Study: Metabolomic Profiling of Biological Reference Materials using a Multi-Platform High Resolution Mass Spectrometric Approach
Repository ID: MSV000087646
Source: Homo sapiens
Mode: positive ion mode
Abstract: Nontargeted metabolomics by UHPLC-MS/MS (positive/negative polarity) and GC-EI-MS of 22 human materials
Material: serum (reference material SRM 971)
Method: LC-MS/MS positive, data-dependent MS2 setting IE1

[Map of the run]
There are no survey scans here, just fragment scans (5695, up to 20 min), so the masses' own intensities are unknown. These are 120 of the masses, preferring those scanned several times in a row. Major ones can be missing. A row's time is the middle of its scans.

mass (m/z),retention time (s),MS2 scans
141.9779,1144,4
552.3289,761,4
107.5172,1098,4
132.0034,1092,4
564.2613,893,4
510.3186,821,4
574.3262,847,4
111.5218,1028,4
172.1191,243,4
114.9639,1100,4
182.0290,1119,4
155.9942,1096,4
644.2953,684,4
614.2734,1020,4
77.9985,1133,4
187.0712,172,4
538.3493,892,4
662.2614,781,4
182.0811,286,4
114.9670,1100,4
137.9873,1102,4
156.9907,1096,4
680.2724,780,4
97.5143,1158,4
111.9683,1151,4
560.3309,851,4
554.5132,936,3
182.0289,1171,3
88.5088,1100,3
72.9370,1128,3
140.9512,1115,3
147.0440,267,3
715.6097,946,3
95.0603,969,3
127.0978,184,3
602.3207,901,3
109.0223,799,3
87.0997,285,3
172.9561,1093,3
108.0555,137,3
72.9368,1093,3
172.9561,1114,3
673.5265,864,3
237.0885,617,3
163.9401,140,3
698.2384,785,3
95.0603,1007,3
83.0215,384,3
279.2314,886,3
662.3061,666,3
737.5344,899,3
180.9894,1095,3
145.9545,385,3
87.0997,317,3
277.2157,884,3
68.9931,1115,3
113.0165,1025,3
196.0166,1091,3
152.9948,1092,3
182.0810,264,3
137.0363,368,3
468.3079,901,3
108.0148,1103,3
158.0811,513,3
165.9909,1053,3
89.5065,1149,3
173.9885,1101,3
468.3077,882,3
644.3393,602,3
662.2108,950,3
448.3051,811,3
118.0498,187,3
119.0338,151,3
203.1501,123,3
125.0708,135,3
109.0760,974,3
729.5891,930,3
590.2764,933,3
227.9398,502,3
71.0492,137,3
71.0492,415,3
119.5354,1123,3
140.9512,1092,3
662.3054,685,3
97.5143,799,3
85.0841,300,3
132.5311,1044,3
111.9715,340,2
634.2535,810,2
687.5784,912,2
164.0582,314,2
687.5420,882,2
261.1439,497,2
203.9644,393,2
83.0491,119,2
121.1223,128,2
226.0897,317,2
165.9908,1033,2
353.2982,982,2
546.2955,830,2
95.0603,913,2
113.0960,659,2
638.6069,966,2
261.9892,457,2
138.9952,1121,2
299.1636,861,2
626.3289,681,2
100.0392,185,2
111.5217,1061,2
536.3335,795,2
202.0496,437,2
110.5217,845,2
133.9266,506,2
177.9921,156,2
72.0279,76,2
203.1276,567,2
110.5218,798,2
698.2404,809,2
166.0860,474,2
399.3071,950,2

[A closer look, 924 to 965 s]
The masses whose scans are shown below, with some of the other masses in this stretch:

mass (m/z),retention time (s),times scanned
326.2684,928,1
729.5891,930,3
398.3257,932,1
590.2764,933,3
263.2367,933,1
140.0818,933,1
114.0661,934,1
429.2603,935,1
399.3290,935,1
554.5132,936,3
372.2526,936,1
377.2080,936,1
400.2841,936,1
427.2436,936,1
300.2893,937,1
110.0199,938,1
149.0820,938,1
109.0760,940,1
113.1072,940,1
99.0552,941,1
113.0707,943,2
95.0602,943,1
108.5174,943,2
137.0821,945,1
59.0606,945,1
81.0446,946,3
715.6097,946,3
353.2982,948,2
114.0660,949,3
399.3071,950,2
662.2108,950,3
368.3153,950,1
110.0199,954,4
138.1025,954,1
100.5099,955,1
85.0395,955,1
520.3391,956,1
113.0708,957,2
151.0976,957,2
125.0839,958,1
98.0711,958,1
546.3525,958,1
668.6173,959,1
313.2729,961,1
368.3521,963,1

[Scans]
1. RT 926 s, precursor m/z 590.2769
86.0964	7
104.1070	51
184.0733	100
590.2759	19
Fragments with one fitting formula: 104.1070 C5H14NO+, 86.0964 C5H12N+. Possible markers: 104.1070 (choline). Ranked ion formulas (unconfirmed): C25H45NNaO13+, score 0.11. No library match.

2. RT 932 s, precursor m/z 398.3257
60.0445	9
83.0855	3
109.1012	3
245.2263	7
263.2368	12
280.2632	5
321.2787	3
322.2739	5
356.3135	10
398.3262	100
Ion formula probably C23H44NO4+.
Fragment ions:
- 60.0445 C2H6NO+
- 83.0855 C6H11+
- 109.1012 C8H13+
- 263.2368 C18H31O+ loss of C5H13NO3
- 280.2632 C18H34NO+ loss of C5H10O3
- 321.2787 C21H37O2+ loss of C2H7NO2
- 322.2739 C20H36NO2+ loss of C3H8O2
- 398.3262 C23H44NO4+ precursor

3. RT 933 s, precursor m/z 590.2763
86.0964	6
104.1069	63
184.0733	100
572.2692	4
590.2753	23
Fragments with one fitting formula: 104.1069 C5H14NO+, 86.0964 C5H12N+. Possible markers: 104.1069 (choline). Ranked ion formulas (unconfirmed): C25H45NNaO13+, score 0.17. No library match.

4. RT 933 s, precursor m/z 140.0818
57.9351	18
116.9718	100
The ion is C6H10N3O+. This scan alone may not settle the call. Some main peaks are unassigned, so the spectrum may be mixed.

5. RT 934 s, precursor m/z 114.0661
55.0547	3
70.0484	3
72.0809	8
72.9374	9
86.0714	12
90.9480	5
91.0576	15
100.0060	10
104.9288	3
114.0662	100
The ion is C4H8N3O+.

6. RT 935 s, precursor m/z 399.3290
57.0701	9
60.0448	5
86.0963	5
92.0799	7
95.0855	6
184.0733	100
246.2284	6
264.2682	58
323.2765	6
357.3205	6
Fragments with one fitting formula: 95.0855 C7H11+, 86.0963 C5H12N+, 60.0448 C2H6NO+, 57.0701 C4H9+. Formula: undetermined. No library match.

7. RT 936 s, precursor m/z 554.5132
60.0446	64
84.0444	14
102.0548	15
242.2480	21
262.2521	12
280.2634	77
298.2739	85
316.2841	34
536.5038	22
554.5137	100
Probably Cer 34:1;O3, C34H67NO4, as [M+H]+.
Fragment ions:
- 60.0446 C2H6NO+
- 84.0444 C4H6NO+
- 102.0548 C4H8NO2+
- 242.2480 C15H32NO+
- 262.2521 C18H32N+
- 280.2634 C18H34NO+
- 298.2739 C18H36NO2+
- 316.2841 C18H38NO3+
- 536.5038 C34H66NO3+ loss of H2O
- 554.5137 C34H68NO4+ precursor

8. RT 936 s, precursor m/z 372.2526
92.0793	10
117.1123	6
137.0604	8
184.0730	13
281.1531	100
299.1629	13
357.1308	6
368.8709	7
Ion formula probably C23H34NO3+. Some main peaks are unassigned, so the spectrum may be mixed.

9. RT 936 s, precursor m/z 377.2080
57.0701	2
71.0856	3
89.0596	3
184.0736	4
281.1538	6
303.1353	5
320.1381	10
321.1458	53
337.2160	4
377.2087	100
Losses from the precursor: C4H8 to 321.1458. Fragments with one fitting formula: 71.0856 C5H11+. Ranked ion formulas (unconfirmed): C23H30NaO3+, score 0.23. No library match.

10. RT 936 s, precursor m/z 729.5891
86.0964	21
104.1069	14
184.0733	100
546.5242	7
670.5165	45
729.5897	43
Probably SM 36:2;O2, C41H81N2O6P, as [M+H]+.
Fragment ions:
- 86.0964 C5H12N+
- 104.1069 C5H14NO+
- 184.0733 C5H15NO4P+
- 546.5242 C36H68NO2+ loss of C5H14NO4P
- 670.5165 C38H73NO6P+ loss of C3H9N
- 729.5897 C41H82N2O6P+ precursor

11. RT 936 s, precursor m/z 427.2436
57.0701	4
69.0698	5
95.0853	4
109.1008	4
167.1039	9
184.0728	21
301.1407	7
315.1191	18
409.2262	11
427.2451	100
Fragments with one fitting formula: 109.1008 C8H13+, 95.0853 C7H11+, 69.0698 C5H9+, 57.0701 C4H9+. Formula: undetermined. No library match.

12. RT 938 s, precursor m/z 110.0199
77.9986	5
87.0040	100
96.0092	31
Reads as inorganic or metal-containing ion.

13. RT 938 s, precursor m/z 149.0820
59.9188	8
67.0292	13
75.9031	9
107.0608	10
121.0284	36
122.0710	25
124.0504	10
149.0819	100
Ion C7H9N4+, likely [M+H]+ of C7H8N4; structure open.

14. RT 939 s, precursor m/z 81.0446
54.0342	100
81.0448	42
Ion C4H5N2+, likely [M+H]+ of C4H4N2; structure open. This scan alone may not settle the call.
Ranked candidates:
- Pyrimidine, c1cncnc1 as [M+H]+ 31%
- 1H-imidazol-5-ylmethanol, OCc1cnc[nH]1 as [M+H-H2O]+ 6%
- Pyrazine, c1cnccn1 as [M+H]+ 3%
- something else 60%
Fragment ions:
- 54.0342 C3H4N+ loss of HCN
- 81.0448 C4H5N2+ precursor

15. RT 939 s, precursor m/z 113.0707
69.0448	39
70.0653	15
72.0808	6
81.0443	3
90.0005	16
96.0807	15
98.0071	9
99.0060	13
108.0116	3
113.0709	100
Ion C5H9N2O+, likely [M+H]+ of C5H8N2O; structure open.

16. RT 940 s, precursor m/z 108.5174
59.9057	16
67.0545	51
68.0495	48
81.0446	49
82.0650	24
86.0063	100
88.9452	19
Formula: undetermined. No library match.

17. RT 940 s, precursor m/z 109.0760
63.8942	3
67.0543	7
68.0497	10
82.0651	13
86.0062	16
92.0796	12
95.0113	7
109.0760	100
The ion is C6H9N2+.

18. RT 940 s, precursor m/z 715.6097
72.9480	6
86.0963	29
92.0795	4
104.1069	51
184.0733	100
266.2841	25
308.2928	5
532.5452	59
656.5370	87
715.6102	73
Ion C41H84N2O5P+, likely [M+H-H2O]+ of C41H85N2O6P; structure open.
Fragment ions:
- 86.0963 C5H12N+
- 104.1069 C5H14NO+
- 184.0733 C5H15NO4P+
- 266.2841 C18H36N+
- 532.5452 C36H70NO+ loss of C5H14NO4P
- 656.5370 C38H75NO5P+ loss of C3H9N
- 715.6102 C41H84N2O5P+ precursor

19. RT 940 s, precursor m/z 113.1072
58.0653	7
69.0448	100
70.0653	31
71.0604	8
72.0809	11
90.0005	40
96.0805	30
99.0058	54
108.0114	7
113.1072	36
Ion C6H13N2+, likely [M+H]+ of C6H12N2; structure open.
Fragment ions:
- 58.0653 C3H8N+ loss of C3H5N
- 69.0448 C3H5N2+ loss of C3H8
- 70.0653 C4H8N+ loss of C2H5N
- 71.0604 C3H7N2+ loss of C3H6
- 72.0809 C4H10N+ loss of C2H3N
- 96.0805 C6H10N+ loss of NH3
- 113.1072 C6H13N2+ precursor

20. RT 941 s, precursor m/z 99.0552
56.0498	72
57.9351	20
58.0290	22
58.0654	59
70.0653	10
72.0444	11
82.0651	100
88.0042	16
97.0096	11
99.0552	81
Ion C4H7N2O+, likely [M+H]+ of C4H6N2O; structure open.

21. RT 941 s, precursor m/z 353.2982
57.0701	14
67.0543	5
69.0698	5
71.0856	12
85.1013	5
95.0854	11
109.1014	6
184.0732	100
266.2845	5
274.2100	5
Fragments with one fitting formula: 109.1014 C8H13+, 95.0854 C7H11+, 85.1013 C6H13+, 71.0856 C5H11+, 57.0701 C4H9+. Formula: undetermined. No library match.

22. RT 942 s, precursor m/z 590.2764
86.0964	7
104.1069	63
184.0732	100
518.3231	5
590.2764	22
Fragments with one fitting formula: 104.1069 C5H14NO+, 86.0964 C5H12N+. Possible markers: 104.1069 (choline). Formula: undetermined. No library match.

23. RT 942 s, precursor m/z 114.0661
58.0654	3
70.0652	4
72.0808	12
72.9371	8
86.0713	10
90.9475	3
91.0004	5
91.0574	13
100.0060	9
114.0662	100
The ion is C4H8N3O+. This scan alone may not settle the call.

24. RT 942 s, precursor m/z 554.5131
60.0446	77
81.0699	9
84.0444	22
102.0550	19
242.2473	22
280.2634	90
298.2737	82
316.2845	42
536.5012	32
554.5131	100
Probably Cer 34:1;O3, C34H67NO4, as [M+H]+.
Fragment ions:
- 60.0446 C2H6NO+
- 81.0699 C6H9+
- 84.0444 C4H6NO+
- 102.0550 C4H8NO2+
- 242.2473 C15H32NO+
- 280.2634 C18H34NO+
- 298.2737 C18H36NO2+
- 316.2845 C18H38NO3+
- 554.5131 C34H68NO4+ precursor

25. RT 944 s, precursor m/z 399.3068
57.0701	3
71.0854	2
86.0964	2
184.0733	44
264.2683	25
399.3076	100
Fragments with one fitting formula: 86.0964 C5H12N+, 71.0854 C5H11+, 57.0701 C4H9+. Formula: undetermined. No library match.

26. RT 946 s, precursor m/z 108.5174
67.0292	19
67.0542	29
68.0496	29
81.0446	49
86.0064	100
Formula: undetermined. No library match.

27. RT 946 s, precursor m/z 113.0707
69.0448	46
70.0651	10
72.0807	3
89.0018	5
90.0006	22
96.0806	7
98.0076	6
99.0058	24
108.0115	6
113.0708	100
Ion C5H9N2O+, likely [M+H]+ of C5H8N2O; structure open.

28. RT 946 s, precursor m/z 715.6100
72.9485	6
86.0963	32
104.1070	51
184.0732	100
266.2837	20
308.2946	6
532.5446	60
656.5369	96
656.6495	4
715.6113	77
Ion C41H84N2O5P+, likely [M+H-H2O]+ of C41H85N2O6P; structure open.
Fragment ions:
- 86.0963 C5H12N+
- 104.1070 C5H14NO+
- 184.0732 C5H15NO4P+
- 266.2837 C18H36N+
- 308.2946 C20H38NO+
- 532.5446 C36H70NO+ loss of C5H14NO4P
- 656.5369 C38H75NO5P+ loss of C3H9N
- 715.6113 C41H84N2O5P+ precursor

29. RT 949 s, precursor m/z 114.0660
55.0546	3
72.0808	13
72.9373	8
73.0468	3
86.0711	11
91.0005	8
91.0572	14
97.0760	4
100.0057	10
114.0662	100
The ion is C4H8N3O+. This scan alone may not settle the call.

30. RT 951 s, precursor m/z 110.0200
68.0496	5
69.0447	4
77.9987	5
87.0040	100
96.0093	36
Reads as inorganic or metal-containing ion.

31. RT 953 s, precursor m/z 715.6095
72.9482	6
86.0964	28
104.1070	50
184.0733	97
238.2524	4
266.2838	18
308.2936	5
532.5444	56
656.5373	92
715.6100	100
Ion C41H84N2O5P+, likely [M+H-H2O]+ of C41H85N2O6P; structure open.
Fragment ions:
- 86.0964 C5H12N+
- 104.1070 C5H14NO+
- 184.0733 C5H15NO4P+
- 238.2524 C16H32N+
- 266.2838 C18H36N+
- 308.2936 C20H38NO+
- 532.5444 C36H70NO+ loss of C5H14NO4P
- 656.5373 C38H75NO5P+ loss of C3H9N
- 715.6100 C41H84N2O5P+ precursor

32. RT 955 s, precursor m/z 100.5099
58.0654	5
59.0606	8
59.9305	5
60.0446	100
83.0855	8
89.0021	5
Formula: undetermined. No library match.

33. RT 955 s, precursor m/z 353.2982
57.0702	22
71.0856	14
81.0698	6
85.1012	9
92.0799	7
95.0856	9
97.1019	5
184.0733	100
Fragments with one fitting formula: 95.0856 C7H11+, 85.1012 C6H13+, 81.0698 C6H9+, 71.0856 C5H11+, 57.0702 C4H9+. Formula: undetermined. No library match.

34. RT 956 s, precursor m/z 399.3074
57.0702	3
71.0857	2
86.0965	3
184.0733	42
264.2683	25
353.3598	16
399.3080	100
Fragments with one fitting formula: 86.0965 C5H12N+, 57.0702 C4H9+. Formula: undetermined. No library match.

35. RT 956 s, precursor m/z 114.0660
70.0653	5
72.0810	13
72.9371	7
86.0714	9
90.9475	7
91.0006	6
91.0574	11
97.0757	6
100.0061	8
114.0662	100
The ion is C4H8N3O+. This scan alone may not settle the call.

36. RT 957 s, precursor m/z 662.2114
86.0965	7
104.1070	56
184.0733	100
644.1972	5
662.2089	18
Fragments with one fitting formula: 104.1070 C5H14NO+, 86.0965 C5H12N+. Possible markers: 104.1070 (choline). Formula: undetermined. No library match.

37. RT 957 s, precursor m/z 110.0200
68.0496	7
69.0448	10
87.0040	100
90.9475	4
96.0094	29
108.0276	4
Reads as inorganic or metal-containing ion. This scan alone may not settle the call.

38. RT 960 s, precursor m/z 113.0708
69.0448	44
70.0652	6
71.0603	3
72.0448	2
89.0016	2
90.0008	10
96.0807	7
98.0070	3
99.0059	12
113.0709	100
Ion C5H9N2O+, likely [M+H]+ of C5H8N2O; structure open.
Ranked candidates for C5H8N2O [M+H]+:
- OCCn1ccnc1 45%
- something else 55%
Fragment ions:
- 69.0448 C3H5N2+ loss of C2H4O
- 70.0652 C4H8N+ loss of HNCO
- 71.0603 C3H7N2+ loss of C2H2O
- 72.0448 C3H6NO+ loss of C2H3N
- 113.0709 C5H9N2O+ precursor

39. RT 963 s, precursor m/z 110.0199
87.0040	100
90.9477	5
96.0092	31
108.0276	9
Reads as inorganic or metal-containing ion.

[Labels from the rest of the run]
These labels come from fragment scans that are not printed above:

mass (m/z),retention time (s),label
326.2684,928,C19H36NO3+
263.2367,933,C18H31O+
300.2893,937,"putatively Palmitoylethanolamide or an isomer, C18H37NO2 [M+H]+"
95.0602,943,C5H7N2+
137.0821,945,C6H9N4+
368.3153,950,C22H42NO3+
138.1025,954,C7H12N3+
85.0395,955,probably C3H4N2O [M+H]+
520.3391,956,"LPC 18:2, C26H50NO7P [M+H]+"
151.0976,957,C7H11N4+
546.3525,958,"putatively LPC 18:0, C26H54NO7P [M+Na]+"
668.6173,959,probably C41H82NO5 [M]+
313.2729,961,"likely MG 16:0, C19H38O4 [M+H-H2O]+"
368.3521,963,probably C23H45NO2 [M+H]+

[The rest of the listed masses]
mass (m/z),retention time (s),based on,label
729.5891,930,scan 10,"likely SM 36:2;O2, C41H81N2O6P [M+H]+"
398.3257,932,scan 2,tentatively C23H44NO4+
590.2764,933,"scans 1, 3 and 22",unassigned
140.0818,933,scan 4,probably C6H10N3O+ (the spectrum may be mixed)
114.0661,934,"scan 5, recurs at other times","probably C4H8N3O+ (perhaps background, or a peak's tail)"
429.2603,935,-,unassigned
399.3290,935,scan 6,unassigned
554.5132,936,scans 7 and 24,"likely Cer 34:1;O3, C34H67NO4 [M+H]+"
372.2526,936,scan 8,tentatively C23H34NO3+ (the spectrum may be mixed)
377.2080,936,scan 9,unassigned
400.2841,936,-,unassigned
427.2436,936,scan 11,unassigned
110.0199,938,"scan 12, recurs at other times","probably an inorganic or metal-containing ion (perhaps background, or a peak's tail)"
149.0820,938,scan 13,probably C7H8N4 [M+H]+
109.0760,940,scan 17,probably C6H9N2+
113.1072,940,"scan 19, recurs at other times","probably C6H12N2 [M+H]+ (perhaps background, or a peak's tail)"
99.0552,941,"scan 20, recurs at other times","probably C4H6N2O [M+H]+ (perhaps background, or a peak's tail)"
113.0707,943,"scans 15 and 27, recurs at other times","probably C5H8N2O [M+H]+ (perhaps background, or a peak's tail)"
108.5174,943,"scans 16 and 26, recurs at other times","unassigned (perhaps background, or a peak's tail)"
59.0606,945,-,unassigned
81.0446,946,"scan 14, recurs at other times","probably C4H4N2 [M+H]+ (perhaps background, or a peak's tail)"
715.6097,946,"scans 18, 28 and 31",probably C41H85N2O6P [M+H-H2O]+
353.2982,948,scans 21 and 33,unassigned
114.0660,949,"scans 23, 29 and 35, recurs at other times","probably C4H8N3O+ (perhaps background, or a peak's tail)"
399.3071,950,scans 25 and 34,unassigned
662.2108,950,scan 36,unassigned
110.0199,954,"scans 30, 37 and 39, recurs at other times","probably an inorganic or metal-containing ion (perhaps background, or a peak's tail)"
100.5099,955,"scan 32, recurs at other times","unassigned (perhaps background, or a peak's tail)"
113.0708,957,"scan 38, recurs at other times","probably C5H8N2O [M+H]+ (perhaps background, or a peak's tail)"
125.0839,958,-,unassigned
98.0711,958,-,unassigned